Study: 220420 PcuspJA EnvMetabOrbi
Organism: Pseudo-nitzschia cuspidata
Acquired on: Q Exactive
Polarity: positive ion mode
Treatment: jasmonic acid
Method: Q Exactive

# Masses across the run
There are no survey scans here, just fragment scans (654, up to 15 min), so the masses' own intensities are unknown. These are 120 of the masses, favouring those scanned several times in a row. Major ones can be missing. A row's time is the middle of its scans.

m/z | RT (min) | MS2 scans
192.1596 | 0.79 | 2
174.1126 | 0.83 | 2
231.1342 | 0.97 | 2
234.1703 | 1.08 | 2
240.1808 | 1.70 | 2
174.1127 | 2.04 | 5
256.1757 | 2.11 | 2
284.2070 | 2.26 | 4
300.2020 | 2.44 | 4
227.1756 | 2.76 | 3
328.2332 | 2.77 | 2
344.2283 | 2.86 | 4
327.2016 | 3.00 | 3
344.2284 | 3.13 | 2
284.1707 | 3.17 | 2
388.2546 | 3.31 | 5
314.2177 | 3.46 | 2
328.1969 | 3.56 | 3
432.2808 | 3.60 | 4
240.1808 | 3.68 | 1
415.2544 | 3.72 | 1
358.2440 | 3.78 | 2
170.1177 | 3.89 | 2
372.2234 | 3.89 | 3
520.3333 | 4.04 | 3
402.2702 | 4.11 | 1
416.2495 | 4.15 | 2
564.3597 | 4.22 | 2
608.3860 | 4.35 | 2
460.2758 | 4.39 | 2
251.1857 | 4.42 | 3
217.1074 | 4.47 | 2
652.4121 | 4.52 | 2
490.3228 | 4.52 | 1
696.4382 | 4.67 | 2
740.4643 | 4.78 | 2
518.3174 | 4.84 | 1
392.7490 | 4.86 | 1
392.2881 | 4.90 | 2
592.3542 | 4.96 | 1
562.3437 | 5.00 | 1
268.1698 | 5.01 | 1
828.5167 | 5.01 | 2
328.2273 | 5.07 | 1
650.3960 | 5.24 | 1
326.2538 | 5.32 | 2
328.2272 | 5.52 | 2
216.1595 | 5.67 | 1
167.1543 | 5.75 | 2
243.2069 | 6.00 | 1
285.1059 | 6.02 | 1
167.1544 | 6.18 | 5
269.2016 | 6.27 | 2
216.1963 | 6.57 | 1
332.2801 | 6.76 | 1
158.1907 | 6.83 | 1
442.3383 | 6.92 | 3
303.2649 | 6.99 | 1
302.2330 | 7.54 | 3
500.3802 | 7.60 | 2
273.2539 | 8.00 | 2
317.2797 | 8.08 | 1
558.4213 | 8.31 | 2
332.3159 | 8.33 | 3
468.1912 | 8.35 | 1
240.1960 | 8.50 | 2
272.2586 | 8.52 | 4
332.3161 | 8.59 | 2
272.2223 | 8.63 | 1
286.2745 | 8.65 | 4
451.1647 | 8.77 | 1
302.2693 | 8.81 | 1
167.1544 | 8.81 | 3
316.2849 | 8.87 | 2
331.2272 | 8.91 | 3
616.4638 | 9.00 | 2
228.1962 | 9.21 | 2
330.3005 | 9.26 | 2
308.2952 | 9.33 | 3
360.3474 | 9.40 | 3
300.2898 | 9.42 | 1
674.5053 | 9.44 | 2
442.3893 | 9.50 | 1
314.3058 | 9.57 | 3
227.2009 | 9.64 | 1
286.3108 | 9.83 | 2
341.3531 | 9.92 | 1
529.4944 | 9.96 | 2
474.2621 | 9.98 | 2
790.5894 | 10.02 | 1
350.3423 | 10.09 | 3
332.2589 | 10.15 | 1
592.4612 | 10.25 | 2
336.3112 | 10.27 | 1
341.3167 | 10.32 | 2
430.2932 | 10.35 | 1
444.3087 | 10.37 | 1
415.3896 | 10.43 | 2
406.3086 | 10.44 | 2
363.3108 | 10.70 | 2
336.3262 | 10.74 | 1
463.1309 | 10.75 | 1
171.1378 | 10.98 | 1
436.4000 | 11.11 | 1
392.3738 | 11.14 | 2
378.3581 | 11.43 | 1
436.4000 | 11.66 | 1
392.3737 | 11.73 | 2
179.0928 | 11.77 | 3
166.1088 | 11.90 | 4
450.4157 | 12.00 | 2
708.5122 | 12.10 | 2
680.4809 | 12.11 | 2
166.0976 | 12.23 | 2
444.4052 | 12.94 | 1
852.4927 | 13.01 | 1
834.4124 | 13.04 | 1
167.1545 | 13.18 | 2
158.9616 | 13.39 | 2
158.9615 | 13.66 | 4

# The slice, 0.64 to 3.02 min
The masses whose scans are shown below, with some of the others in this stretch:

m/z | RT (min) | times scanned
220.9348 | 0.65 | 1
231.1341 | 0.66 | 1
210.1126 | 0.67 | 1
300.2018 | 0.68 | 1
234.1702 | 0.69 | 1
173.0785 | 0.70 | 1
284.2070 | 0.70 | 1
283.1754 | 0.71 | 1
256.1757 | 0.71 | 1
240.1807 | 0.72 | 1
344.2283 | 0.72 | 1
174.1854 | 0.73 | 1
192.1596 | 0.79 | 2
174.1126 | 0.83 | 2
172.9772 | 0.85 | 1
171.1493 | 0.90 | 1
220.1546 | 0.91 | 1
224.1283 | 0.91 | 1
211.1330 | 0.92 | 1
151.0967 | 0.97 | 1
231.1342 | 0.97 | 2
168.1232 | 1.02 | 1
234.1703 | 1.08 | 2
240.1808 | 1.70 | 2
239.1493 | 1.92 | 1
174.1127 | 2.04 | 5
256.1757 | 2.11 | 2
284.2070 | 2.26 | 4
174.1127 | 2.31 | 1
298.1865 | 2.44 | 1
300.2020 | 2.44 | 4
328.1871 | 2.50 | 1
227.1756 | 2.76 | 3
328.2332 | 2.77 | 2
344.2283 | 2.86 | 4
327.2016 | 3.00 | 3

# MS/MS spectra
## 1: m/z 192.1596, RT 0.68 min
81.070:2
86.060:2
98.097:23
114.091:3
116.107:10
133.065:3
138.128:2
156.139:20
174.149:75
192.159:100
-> Putatively Triisopropanolamine (C9H21NO3, [M+H]+): CC(O)CN(CC(C)O)CC(C)O Isomers are not excluded.
Peaks:
- m/z 81.070 C6H9+
- m/z 98.097 C6H12N+
- m/z 114.091 C6H12NO+
- m/z 116.107 C6H14NO+ (C3H8O2 lost)
- m/z 138.128 C9H16N+ (3 H2O lost)
- m/z 156.139 C9H18NO+ (2 H2O lost)
- m/z 174.149 C9H20NO2+ (H2O lost)
- m/z 192.159 C9H22NO3+ precursor

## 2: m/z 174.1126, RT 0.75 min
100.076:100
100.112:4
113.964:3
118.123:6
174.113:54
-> The ion is C8H16NO3+. Estimated probability 0.98.
Peaks:
- m/z 100.076 C5H10NO+ (C3H6O2 lost)
- m/z 118.123 C6H16NO+ (C2O2 lost)
- m/z 174.113 C8H16NO3+ precursor

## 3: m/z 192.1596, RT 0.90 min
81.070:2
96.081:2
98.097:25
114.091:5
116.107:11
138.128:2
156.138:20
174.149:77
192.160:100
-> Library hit: Triisopropanolamine; C9H21NO3; [M+H]+; CC(O)CN(CC(C)O)CC(C)O.
Peaks:
- m/z 81.070 C6H9+
- m/z 96.081 C6H10N+
- m/z 98.097 C6H12N+
- m/z 114.091 C6H12NO+
- m/z 116.107 C6H14NO+ (C3H8O2 lost)
- m/z 138.128 C9H16N+ (3 H2O lost)
- m/z 156.138 C9H18NO+ (2 H2O lost)
- m/z 174.149 C9H20NO2+ (H2O lost)
- m/z 192.160 C9H22NO3+ precursor

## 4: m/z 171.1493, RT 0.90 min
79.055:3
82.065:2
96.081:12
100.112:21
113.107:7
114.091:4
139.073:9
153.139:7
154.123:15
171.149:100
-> Likely formula C9H18N2O ([M+H]+, ion C9H19N2O+). Estimated probability 0.83.
Peaks:
- m/z 79.055 C6H7+
- m/z 82.065 C5H8N+ (C4H11NO lost)
- m/z 96.081 C6H10N+ (C3H9NO lost)
- m/z 100.112 C6H14N+ (C3H5NO lost)
- m/z 113.107 C6H13N2+ (C3H6O lost)
- m/z 114.091 C6H12NO+ (C3H7N lost)
- m/z 153.139 C9H17N2+ (H2O lost)
- m/z 154.123 C9H16NO+ (NH3 lost)
- m/z 171.149 C9H19N2O+ precursor

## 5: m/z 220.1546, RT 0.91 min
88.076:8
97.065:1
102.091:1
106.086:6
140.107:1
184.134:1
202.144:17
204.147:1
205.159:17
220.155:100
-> Likely formula C10H21NO4 ([M+H]+, ion C10H22NO4+). Estimated probability 0.98.
Peaks:
- m/z 88.076 C4H10NO+ (C6H12O3 lost)
- m/z 97.065 C6H9O+
- m/z 102.091 C5H12NO+ (C5H10O3 lost)
- m/z 106.086 C4H12NO2+ (C6H10O2 lost)
- m/z 140.107 C8H14NO+
- m/z 184.134 C10H18NO2+ (2 H2O lost)
- m/z 202.144 C10H20NO3+ (H2O lost)
- m/z 220.155 C10H22NO4+ precursor
Ranked candidates for C10H21NO4 [M+H]+:
- 50% 6-[bis(2-hydroxyethyl)amino]hexanoic acid, O=C(O)CCCCCN(CCO)CCO
- 50% other

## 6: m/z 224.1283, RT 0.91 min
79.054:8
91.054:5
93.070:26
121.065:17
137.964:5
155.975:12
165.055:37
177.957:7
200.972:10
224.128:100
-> The ion is C12H18NO3+. Estimated probability 1.00.
Peaks:
- m/z 79.054 C6H7+ (C6H11NO3 lost)
- m/z 91.054 C7H7+ (C5H11NO3 lost)
- m/z 93.070 C7H9+ (C5H9NO3 lost)
- m/z 121.065 C8H9O+ (C4H9NO2 lost)
- m/z 165.055 C9H9O3+ (C3H9N lost)
- m/z 224.128 C12H18NO3+ precursor

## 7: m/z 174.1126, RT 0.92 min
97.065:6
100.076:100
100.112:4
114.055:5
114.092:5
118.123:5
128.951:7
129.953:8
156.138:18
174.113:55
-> Likely formula C8H15NO3 ([M+H]+, ion C8H16NO3+). Estimated probability 0.96.
Peaks:
- m/z 97.065 C6H9O+ (C2H7NO2 lost)
- m/z 100.076 C5H10NO+ (C3H6O2 lost)
- m/z 100.112 C6H14N+ (C2H2O3 lost)
- m/z 114.055 C5H8NO2+ (C3H8O lost)
- m/z 114.092 C6H12NO+ (C2H4O2 lost)
- m/z 118.123 C6H16NO+ (C2O2 lost)
- m/z 174.113 C8H16NO3+ precursor

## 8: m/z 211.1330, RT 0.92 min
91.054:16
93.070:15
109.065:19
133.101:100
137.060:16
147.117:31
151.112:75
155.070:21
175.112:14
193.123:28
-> Neutral formula C12H18O3 ([M+H]+); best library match Jasmonic acid, SMILES CCC=CCC1C(=O)CCC1CC(=O)O. (Lipids and lipid-like molecules > Fatty Acyls).
Peaks:
- m/z 91.054 C7H7+ (C5H12O3 lost)
- m/z 93.070 C7H9+ (C5H10O3 lost)
- m/z 109.065 C7H9O+ (C5H10O2 lost)
- m/z 133.101 C10H13+ (C2H6O3 lost)
- m/z 137.060 C8H9O2+ (C4H10O lost)
- m/z 147.117 C11H15+ (CH2O2 + H2O lost)
- m/z 151.112 C10H15O+ (piece *C1CCC(=O)C1CC=CCC)
- m/z 155.070 C8H11O3+ (piece *CC1C(=O)CCC1CC(=O)O)
- m/z 175.112 C12H15O+ (2 H2O lost)
- m/z 193.123 C12H17O2+ (H2O lost)

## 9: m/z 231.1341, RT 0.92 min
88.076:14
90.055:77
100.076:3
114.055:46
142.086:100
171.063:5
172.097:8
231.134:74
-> The ion is C10H19N2O4+. Estimated probability 0.98. Likely class: Carboxylic acids and derivatives.
Peaks:
- m/z 88.076 C4H10NO+ (C6H9NO3 lost)
- m/z 90.055 C3H8NO2+ (C7H11NO2 lost)
- m/z 114.055 C5H8NO2+ (C5H11NO2 lost)
- m/z 142.086 C7H12NO2+ (C3H7NO2 lost)
- m/z 172.097 C8H14NO3+ (C2H5NO lost)
- m/z 231.134 C10H19N2O4+ precursor

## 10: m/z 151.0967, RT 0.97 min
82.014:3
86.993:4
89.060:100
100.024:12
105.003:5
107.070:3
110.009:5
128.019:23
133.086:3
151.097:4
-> [M+H]+ of C6H14O4, probably Triethylene glycol, OCCOCCOCCO. Estimated probability 0.80. Likely class: Organooxygen compounds.
Peaks:
- m/z 89.060 C4H9O2+ (piece *CCOCCO)
- m/z 151.097 C6H15O4+ precursor
Ranked candidates for C6H14O4 [M+H]+:
- 80% Triethylene glycol, OCCOCCOCCO
- 20% other

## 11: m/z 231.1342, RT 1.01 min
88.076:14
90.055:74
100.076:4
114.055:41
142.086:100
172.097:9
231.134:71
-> The ion is C10H19N2O4+. Estimated probability 0.98. Likely class: Carboxylic acids and derivatives.
Peaks:
- m/z 88.076 C4H10NO+ (C6H9NO3 lost)
- m/z 90.055 C3H8NO2+ (C7H11NO2 lost)
- m/z 114.055 C5H8NO2+ (C5H11NO2 lost)
- m/z 142.086 C7H12NO2+ (C3H7NO2 lost)
- m/z 172.097 C8H14NO3+ (C2H5NO lost)
- m/z 231.134 C10H19N2O4+ precursor

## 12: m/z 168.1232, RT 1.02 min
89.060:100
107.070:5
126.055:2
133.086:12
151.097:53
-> Comes out with scan 10, and together they fit one molecule, C6H14O4, as [M+H]+ there and [M+NH4]+ here. [M+NH4]+ of C6H14O4, probably Triethylene glycol, OCCOCCOCCO. Estimated probability 0.81. Likely class: Organooxygen compounds.
Peaks:
- m/z 89.060 C4H9O2+ (piece *CCOCCO)
- m/z 107.070 C4H11O3+ (piece *OCCOCCO)
- m/z 133.086 C6H13O3+ (H2O + NH3 lost)
- m/z 151.097 C6H15O4+ (NH3 lost)
Ranked candidates for C6H14O4 [M+NH4]+:
- 81% Triethylene glycol, OCCOCCOCCO
- 19% other

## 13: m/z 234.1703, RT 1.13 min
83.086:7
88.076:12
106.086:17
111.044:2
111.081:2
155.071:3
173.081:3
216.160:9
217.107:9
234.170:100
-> Likely formula C11H23NO4 ([M+H]+, ion C11H24NO4+). Estimated probability 0.77.
Peaks:
- m/z 83.086 C6H11+ (C5H13NO4 lost)
- m/z 88.076 C4H10NO+ (C7H14O3 lost)
- m/z 106.086 C4H12NO2+ (C7H12O2 lost)
- m/z 111.044 C6H7O2+
- m/z 111.081 C7H11O+
- m/z 216.160 C11H22NO3+ (H2O lost)
- m/z 234.170 C11H24NO4+ precursor

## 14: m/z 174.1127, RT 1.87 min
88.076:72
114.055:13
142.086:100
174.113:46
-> Likely formula C8H15NO3 ([M+H]+, ion C8H16NO3+). Estimated probability 0.98.
Peaks:
- m/z 88.076 C4H10NO+ (C4H6O2 lost)
- m/z 114.055 C5H8NO2+ (C3H8O lost)
- m/z 142.086 C7H12NO2+ (CH4O lost)
- m/z 174.113 C8H16NO3+ precursor
Ranked candidates for C8H15NO3 [M+H]+:
- 45% 3-methoxy-1-morpholin-4-ylpropan-1-one, COCCC(=O)N1CCOCC1
- 55% other

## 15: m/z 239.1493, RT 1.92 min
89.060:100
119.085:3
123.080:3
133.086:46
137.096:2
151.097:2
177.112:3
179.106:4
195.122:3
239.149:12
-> Tentatively pentaethylene glycol, OCCOCCOCCOCCOCCO (C10H22O6, [M+H]+). Estimated probability 0.59. Likely class: Organooxygen compounds.
Peaks:
- m/z 89.060 C4H9O2+ (C6H14O4 lost)
- m/z 133.086 C6H13O3+ (C4H10O3 lost)
- m/z 239.149 C10H23O6+ precursor
Ranked candidates for C10H22O6 [M+H]+:
- 59% pentaethylene glycol, OCCOCCOCCOCCOCCO
- 41% other

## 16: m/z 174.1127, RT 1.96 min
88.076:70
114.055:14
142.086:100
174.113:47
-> Likely formula C8H15NO3 ([M+H]+, ion C8H16NO3+). Estimated probability 0.98.
Peaks:
- m/z 88.076 C4H10NO+ (C4H6O2 lost)
- m/z 114.055 C5H8NO2+ (C3H8O lost)
- m/z 142.086 C7H12NO2+ (CH4O lost)
- m/z 174.113 C8H16NO3+ precursor
Ranked candidates for C8H15NO3 [M+H]+:
- 45% 3-methoxy-1-morpholin-4-ylpropan-1-one, COCCC(=O)N1CCOCC1
- 55% other

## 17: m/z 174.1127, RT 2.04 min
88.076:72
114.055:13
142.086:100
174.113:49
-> Likely formula C8H15NO3 ([M+H]+, ion C8H16NO3+). Estimated probability 0.98.
Peaks:
- m/z 88.076 C4H10NO+ (C4H6O2 lost)
- m/z 114.055 C5H8NO2+ (C3H8O lost)
- m/z 142.086 C7H12NO2+ (CH4O lost)
- m/z 174.113 C8H16NO3+ precursor
Ranked candidates for C8H15NO3 [M+H]+:
- 45% 3-methoxy-1-morpholin-4-ylpropan-1-one, COCCC(=O)N1CCOCC1
- 55% other

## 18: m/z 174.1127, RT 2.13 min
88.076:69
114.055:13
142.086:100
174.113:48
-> Likely formula C8H15NO3 ([M+H]+, ion C8H16NO3+). Estimated probability 0.98.
Peaks:
- m/z 88.076 C4H10NO+ (C4H6O2 lost)
- m/z 114.055 C5H8NO2+ (C3H8O lost)
- m/z 142.086 C7H12NO2+ (CH4O lost)
- m/z 174.113 C8H16NO3+ precursor
Ranked candidates for C8H15NO3 [M+H]+:
- 45% 3-methoxy-1-morpholin-4-ylpropan-1-one, COCCC(=O)N1CCOCC1
- 55% other

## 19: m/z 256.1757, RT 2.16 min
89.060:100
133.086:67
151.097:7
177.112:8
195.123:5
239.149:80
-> [M+NH4]+ of C10H22O6, probably pentaethylene glycol, OCCOCCOCCOCCOCCO. Estimated probability 0.76. Likely class: Organooxygen compounds.
Peaks:
- m/z 89.060 C4H9O2+ (piece *CCOCCO)
- m/z 133.086 C6H13O3+ (piece *CCOCCOCCO)
- m/z 151.097 C6H15O4+ (piece *OCCOCCOCCO)
- m/z 177.112 C8H17O4+ (piece *CCOCCOCCOCCO)
- m/z 195.123 C8H19O5+ (piece *OCCOCCOCCOCCO)
- m/z 239.149 C10H23O6+ (NH3 lost)
Ranked candidates for C10H22O6 [M+NH4]+:
- 76% pentaethylene glycol, OCCOCCOCCOCCOCCO
- 24% other

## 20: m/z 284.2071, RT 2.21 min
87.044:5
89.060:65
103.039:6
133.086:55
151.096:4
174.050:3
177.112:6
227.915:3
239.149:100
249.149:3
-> Likely formula C12H26O6 ([M+NH4]+, ion C12H30NO6+). Estimated probability 0.92. Likely class: Organooxygen compounds.
Peaks:
- m/z 87.044 C4H7O2+
- m/z 89.060 C4H9O2+
- m/z 103.039 C4H7O3+
- m/z 133.086 C6H13O3+
- m/z 151.096 C6H15O4+ (C6H15NO2 lost)
- m/z 239.149 C10H23O6+ (C2H7N lost)
Ranked candidates for C12H26O6 [M+NH4]+:
- 53% 3,6,9,12,15-Pentaoxaheptadecan-1-ol, CCOCCOCCOCCOCCOCCO
- 47% other

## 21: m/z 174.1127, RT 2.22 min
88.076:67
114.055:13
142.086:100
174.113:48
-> Likely formula C8H15NO3 ([M+H]+, ion C8H16NO3+). Estimated probability 0.98.
Peaks:
- m/z 88.076 C4H10NO+ (C4H6O2 lost)
- m/z 114.055 C5H8NO2+ (C3H8O lost)
- m/z 142.086 C7H12NO2+ (CH4O lost)
- m/z 174.113 C8H16NO3+ precursor
Ranked candidates for C8H15NO3 [M+H]+:
- 45% 3-methoxy-1-morpholin-4-ylpropan-1-one, COCCC(=O)N1CCOCC1
- 55% other

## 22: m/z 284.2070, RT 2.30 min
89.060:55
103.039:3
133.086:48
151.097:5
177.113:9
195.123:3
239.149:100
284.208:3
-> Likely formula C12H26O6 ([M+NH4]+, ion C12H30NO6+). Estimated probability 0.92. Likely class: Organooxygen compounds.
Peaks:
- m/z 89.060 C4H9O2+
- m/z 133.086 C6H13O3+
- m/z 151.097 C6H15O4+ (C6H15NO2 lost)
- m/z 239.149 C10H23O6+ (C2H7N lost)
- m/z 284.208 C12H30NO6+ precursor
Ranked candidates for C12H26O6 [M+NH4]+:
- 53% 3,6,9,12,15-Pentaoxaheptadecan-1-ol, CCOCCOCCOCCOCCOCCO
- 47% other

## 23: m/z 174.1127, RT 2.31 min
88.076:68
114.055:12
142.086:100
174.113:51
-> Likely formula C8H15NO3 ([M+H]+, ion C8H16NO3+). Estimated probability 0.98.
Peaks:
- m/z 88.076 C4H10NO+ (C4H6O2 lost)
- m/z 114.055 C5H8NO2+ (C3H8O lost)
- m/z 142.086 C7H12NO2+ (CH4O lost)
- m/z 174.113 C8H16NO3+ precursor
Ranked candidates for C8H15NO3 [M+H]+:
- 45% 3-methoxy-1-morpholin-4-ylpropan-1-one, COCCC(=O)N1CCOCC1
- 55% other

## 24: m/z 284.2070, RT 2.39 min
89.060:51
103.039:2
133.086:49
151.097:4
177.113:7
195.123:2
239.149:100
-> Likely formula C12H26O6 ([M+NH4]+, ion C12H30NO6+). Estimated probability 0.92. Likely class: Organooxygen compounds.
Peaks:
- m/z 89.060 C4H9O2+
- m/z 133.086 C6H13O3+
- m/z 151.097 C6H15O4+ (C6H15NO2 lost)
- m/z 239.149 C10H23O6+ (C2H7N lost)
Ranked candidates for C12H26O6 [M+NH4]+:
- 54% 3,6,9,12,15-Pentaoxaheptadecan-1-ol, CCOCCOCCOCCOCCOCCO
- 46% other

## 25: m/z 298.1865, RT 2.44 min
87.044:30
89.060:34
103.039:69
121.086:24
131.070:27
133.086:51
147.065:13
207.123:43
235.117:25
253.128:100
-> Likely formula C12H24O7 ([M+NH4]+, ion C12H28NO7+). Estimated probability 0.97. Likely class: Carboxylic acids and derivatives.
Peaks:
- m/z 87.044 C4H7O2+
- m/z 89.060 C4H9O2+
- m/z 103.039 C4H7O3+
- m/z 121.086 C5H13O3+ (C7H15NO4 lost)
- m/z 131.070 C6H11O3+
- m/z 133.086 C6H13O3+ (C6H15NO4 lost)
- m/z 147.065 C6H11O4+
- m/z 207.123 C9H19O5+ (C3H9NO2 lost)
- m/z 235.117 C10H19O6+
- m/z 253.128 C10H21O7+ (C2H7N lost)
Ranked candidates for C12H24O7 [M+NH4]+:
- 48% CCOC(=O)COCCOCCOCCOCCO
- 52% other

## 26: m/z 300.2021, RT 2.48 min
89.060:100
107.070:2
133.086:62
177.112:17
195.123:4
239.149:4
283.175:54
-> [M+NH4]+ of C12H26O7, probably Hexaethylene glycol, OCCOCCOCCOCCOCCOCCO. Estimated probability 0.74. Likely class: Organooxygen compounds.
Peaks:
- m/z 89.060 C4H9O2+ (piece *CCOCCO)
- m/z 133.086 C6H13O3+ (piece *CCOCCOCCO)
- m/z 195.123 C8H19O5+ (piece *OCCOCCOCCOCCO)
- m/z 283.175 C12H27O7+ (NH3 lost)
Ranked candidates for C12H26O7 [M+NH4]+:
- 74% Hexaethylene glycol, OCCOCCOCCOCCOCCOCCO
- 26% other

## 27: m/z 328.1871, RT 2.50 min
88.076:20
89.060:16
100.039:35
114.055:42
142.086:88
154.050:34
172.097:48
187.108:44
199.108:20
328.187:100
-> Likely formula C15H25N3O5 ([M+H]+, ion C15H26N3O5+). Estimated probability 0.85.
Peaks:
- m/z 88.076 C4H10NO+
- m/z 89.060 C4H9O2+
- m/z 100.039 C4H6NO2+
- m/z 114.055 C5H8NO2+
- m/z 142.086 C7H12NO2+ (C8H14N2O3 lost)
- m/z 154.050 C7H8NO3+ (C8H18N2O2 lost)
- m/z 172.097 C8H14NO3+ (C7H12N2O2 lost)
- m/z 187.108 C8H15N2O3+ (C7H11NO2 lost)
- m/z 199.108 C9H15N2O3+ (C6H11NO2 lost)
- m/z 328.187 C15H26N3O5+ precursor

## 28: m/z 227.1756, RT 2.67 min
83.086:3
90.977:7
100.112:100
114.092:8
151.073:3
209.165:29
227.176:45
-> The ion is C12H23N2O2+. Estimated probability 1.00.
Peaks:
- m/z 100.112 C6H14N+ (C6H9NO2 lost)
- m/z 114.092 C6H12NO+ (C6H11NO lost)
- m/z 209.165 C12H21N2O+ (H2O lost)
- m/z 227.176 C12H23N2O2+ precursor

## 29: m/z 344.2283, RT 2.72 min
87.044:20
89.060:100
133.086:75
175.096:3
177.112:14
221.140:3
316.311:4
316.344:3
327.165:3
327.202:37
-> heptaethylene glycol, OCCOCCOCCOCCOCCOCCOCCO; C14H30O8, [M+NH4]+. No standard was run. Estimated probability 0.95. Likely class: Organooxygen compounds.
Peaks:
- m/z 87.044 C4H7O2+
- m/z 89.060 C4H9O2+ (piece *CCOCCO)
- m/z 133.086 C6H13O3+ (piece *CCOCCOCCO)
- m/z 177.112 C8H17O4+ (piece *CCOCCOCCOCCO)
- m/z 327.202 C14H31O8+ (NH3 lost)
Ranked candidates for C14H30O8 [M+NH4]+:
- 95% heptaethylene glycol, OCCOCCOCCOCCOCCOCCOCCO
- 5% other

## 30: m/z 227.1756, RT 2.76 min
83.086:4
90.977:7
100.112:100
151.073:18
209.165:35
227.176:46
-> The ion is C12H23N2O2+. Estimated probability 1.00.
Peaks:
- m/z 100.112 C6H14N+ (C6H9NO2 lost)
- m/z 209.165 C12H21N2O+ (H2O lost)
- m/z 227.176 C12H23N2O2+ precursor

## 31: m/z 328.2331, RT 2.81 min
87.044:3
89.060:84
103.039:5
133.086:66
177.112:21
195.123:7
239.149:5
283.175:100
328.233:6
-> Tentatively CCOCCOCCOCCOCCOCCOCCO (C14H30O7, [M+NH4]+). Estimated probability 0.63. Likely class: Organooxygen compounds.
Peaks:
- m/z 89.060 C4H9O2+
- m/z 103.039 C4H7O3+
- m/z 133.086 C6H13O3+
- m/z 177.112 C8H17O4+
- m/z 195.123 C8H19O5+ (C6H15NO2 lost)
- m/z 239.149 C10H23O6+ (C4H11NO lost)
- m/z 283.175 C12H27O7+ (C2H7N lost)
- m/z 328.233 C14H34NO7+ precursor
Ranked candidates for C14H30O7 [M+NH4]+:
- 63% CCOCCOCCOCCOCCOCCOCCO
- 37% other

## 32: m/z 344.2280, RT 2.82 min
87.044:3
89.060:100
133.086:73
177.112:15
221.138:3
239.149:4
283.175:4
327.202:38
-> heptaethylene glycol, OCCOCCOCCOCCOCCOCCOCCO; C14H30O8, [M+NH4]+. No standard was run. Estimated probability 0.96. Likely class: Organooxygen compounds.
Peaks:
- m/z 89.060 C4H9O2+ (piece *CCOCCO)
- m/z 133.086 C6H13O3+ (piece *CCOCCOCCO)
- m/z 177.112 C8H17O4+ (piece *CCOCCOCCOCCO)
- m/z 327.202 C14H31O8+ (NH3 lost)
Ranked candidates for C14H30O8 [M+NH4]+:
- 96% heptaethylene glycol, OCCOCCOCCOCCOCCOCCOCCO
- 4% other

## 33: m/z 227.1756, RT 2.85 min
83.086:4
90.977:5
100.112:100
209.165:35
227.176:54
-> The ion is C12H23N2O2+. Estimated probability 1.00.
Peaks:
- m/z 83.086 C6H11+ (C6H12N2O2 lost)
- m/z 100.112 C6H14N+ (C6H9NO2 lost)
- m/z 209.165 C12H21N2O+ (H2O lost)
- m/z 227.176 C12H23N2O2+ precursor

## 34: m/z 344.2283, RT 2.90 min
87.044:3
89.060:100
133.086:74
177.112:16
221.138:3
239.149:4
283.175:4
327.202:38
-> heptaethylene glycol, OCCOCCOCCOCCOCCOCCOCCO; C14H30O8, [M+NH4]+. No standard was run. Estimated probability 0.96. Likely class: Organooxygen compounds.
Peaks:
- m/z 89.060 C4H9O2+ (piece *CCOCCO)
- m/z 133.086 C6H13O3+ (piece *CCOCCOCCO)
- m/z 177.112 C8H17O4+ (piece *CCOCCOCCOCCO)
- m/z 327.202 C14H31O8+ (NH3 lost)
Ranked candidates for C14H30O8 [M+NH4]+:
- 96% heptaethylene glycol, OCCOCCOCCOCCOCCOCCOCCO
- 4% other

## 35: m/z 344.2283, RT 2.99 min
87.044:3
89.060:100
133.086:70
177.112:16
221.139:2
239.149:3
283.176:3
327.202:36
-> heptaethylene glycol, OCCOCCOCCOCCOCCOCCOCCO; C14H30O8, [M+NH4]+. No standard was run. Estimated probability 0.96. Likely class: Organooxygen compounds.
Peaks:
- m/z 89.060 C4H9O2+ (piece *CCOCCO)
- m/z 133.086 C6H13O3+ (piece *CCOCCOCCO)
- m/z 177.112 C8H17O4+ (piece *CCOCCOCCOCCO)
- m/z 327.202 C14H31O8+ (NH3 lost)
Ranked candidates for C14H30O8 [M+NH4]+:
- 96% heptaethylene glycol, OCCOCCOCCOCCOCCOCCOCCO
- 4% other

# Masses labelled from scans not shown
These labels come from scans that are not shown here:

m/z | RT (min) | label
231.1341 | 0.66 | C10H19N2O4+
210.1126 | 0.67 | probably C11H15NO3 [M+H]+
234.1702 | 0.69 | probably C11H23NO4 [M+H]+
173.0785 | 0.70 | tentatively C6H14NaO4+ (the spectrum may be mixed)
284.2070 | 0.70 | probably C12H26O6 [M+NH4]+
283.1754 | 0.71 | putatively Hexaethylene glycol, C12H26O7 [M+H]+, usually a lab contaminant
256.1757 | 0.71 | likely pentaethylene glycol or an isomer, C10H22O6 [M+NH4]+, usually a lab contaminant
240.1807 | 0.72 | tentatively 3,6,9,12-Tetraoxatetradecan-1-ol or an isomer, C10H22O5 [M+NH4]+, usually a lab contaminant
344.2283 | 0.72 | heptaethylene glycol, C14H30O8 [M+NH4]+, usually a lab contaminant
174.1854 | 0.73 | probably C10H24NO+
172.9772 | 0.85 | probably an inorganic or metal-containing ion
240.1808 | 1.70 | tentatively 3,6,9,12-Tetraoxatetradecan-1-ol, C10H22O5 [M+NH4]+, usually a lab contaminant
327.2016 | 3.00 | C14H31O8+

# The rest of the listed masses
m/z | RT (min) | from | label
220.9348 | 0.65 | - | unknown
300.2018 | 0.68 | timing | probably [M+NH4]+ of the molecule that gives 283.1754 (putatively Hexaethylene glycol), usually a lab contaminant
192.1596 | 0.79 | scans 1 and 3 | putatively Triisopropanolamine, C9H21NO3 [M+H]+, usually a lab contaminant
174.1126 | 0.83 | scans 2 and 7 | probably C8H15NO3 [M+H]+
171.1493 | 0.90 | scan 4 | probably C9H18N2O [M+H]+
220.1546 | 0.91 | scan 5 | probably C10H21NO4 [M+H]+
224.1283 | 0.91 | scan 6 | C12H18NO3+
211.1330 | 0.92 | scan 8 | putatively Jasmonic acid, C12H18O3 [M+H]+
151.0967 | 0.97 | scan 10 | likely Triethylene glycol, C6H14O4 [M+H]+, usually a lab contaminant
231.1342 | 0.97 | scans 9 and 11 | C10H19N2O4+
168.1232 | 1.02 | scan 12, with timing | probably [M+NH4]+ of the molecule that gives 151.0967 (likely Triethylene glycol), usually a lab contaminant
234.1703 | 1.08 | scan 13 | probably C11H23NO4 [M+H]+
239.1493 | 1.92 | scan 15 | tentatively pentaethylene glycol, C10H22O6 [M+H]+, usually a lab contaminant
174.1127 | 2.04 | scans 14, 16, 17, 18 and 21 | probably C8H15NO3 [M+H]+
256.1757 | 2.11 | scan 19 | likely pentaethylene glycol, C10H22O6 [M+NH4]+, usually a lab contaminant
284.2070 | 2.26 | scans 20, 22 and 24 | probably C12H26O6 [M+NH4]+
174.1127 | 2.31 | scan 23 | probably C8H15NO3 [M+H]+
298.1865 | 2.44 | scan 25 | probably C12H24O7 [M+NH4]+
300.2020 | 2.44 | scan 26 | likely Hexaethylene glycol, C12H26O7 [M+NH4]+, usually a lab contaminant
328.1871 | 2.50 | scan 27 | probably C15H25N3O5 [M+H]+
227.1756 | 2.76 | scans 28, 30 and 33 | C12H23N2O2+
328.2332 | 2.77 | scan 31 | tentatively CCOCCOCCOCCOCCOCCOCCO, C14H30O7 [M+NH4]+, usually a lab contaminant
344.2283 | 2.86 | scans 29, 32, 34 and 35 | heptaethylene glycol, C14H30O8 [M+NH4]+, usually a lab contaminant

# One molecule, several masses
- At 0.71 min, 2 masses probably come from one molecule, putatively Hexaethylene glycol (C12H26O7), usually a lab contaminant: 283.1754 [M+H]+ and 300.2018 [M+NH4]+.
- At 0.97 min, 2 masses probably come from one molecule, likely Triethylene glycol (C6H14O4), usually a lab contaminant: 151.0967 [M+H]+ and 168.1232 [M+NH4]+.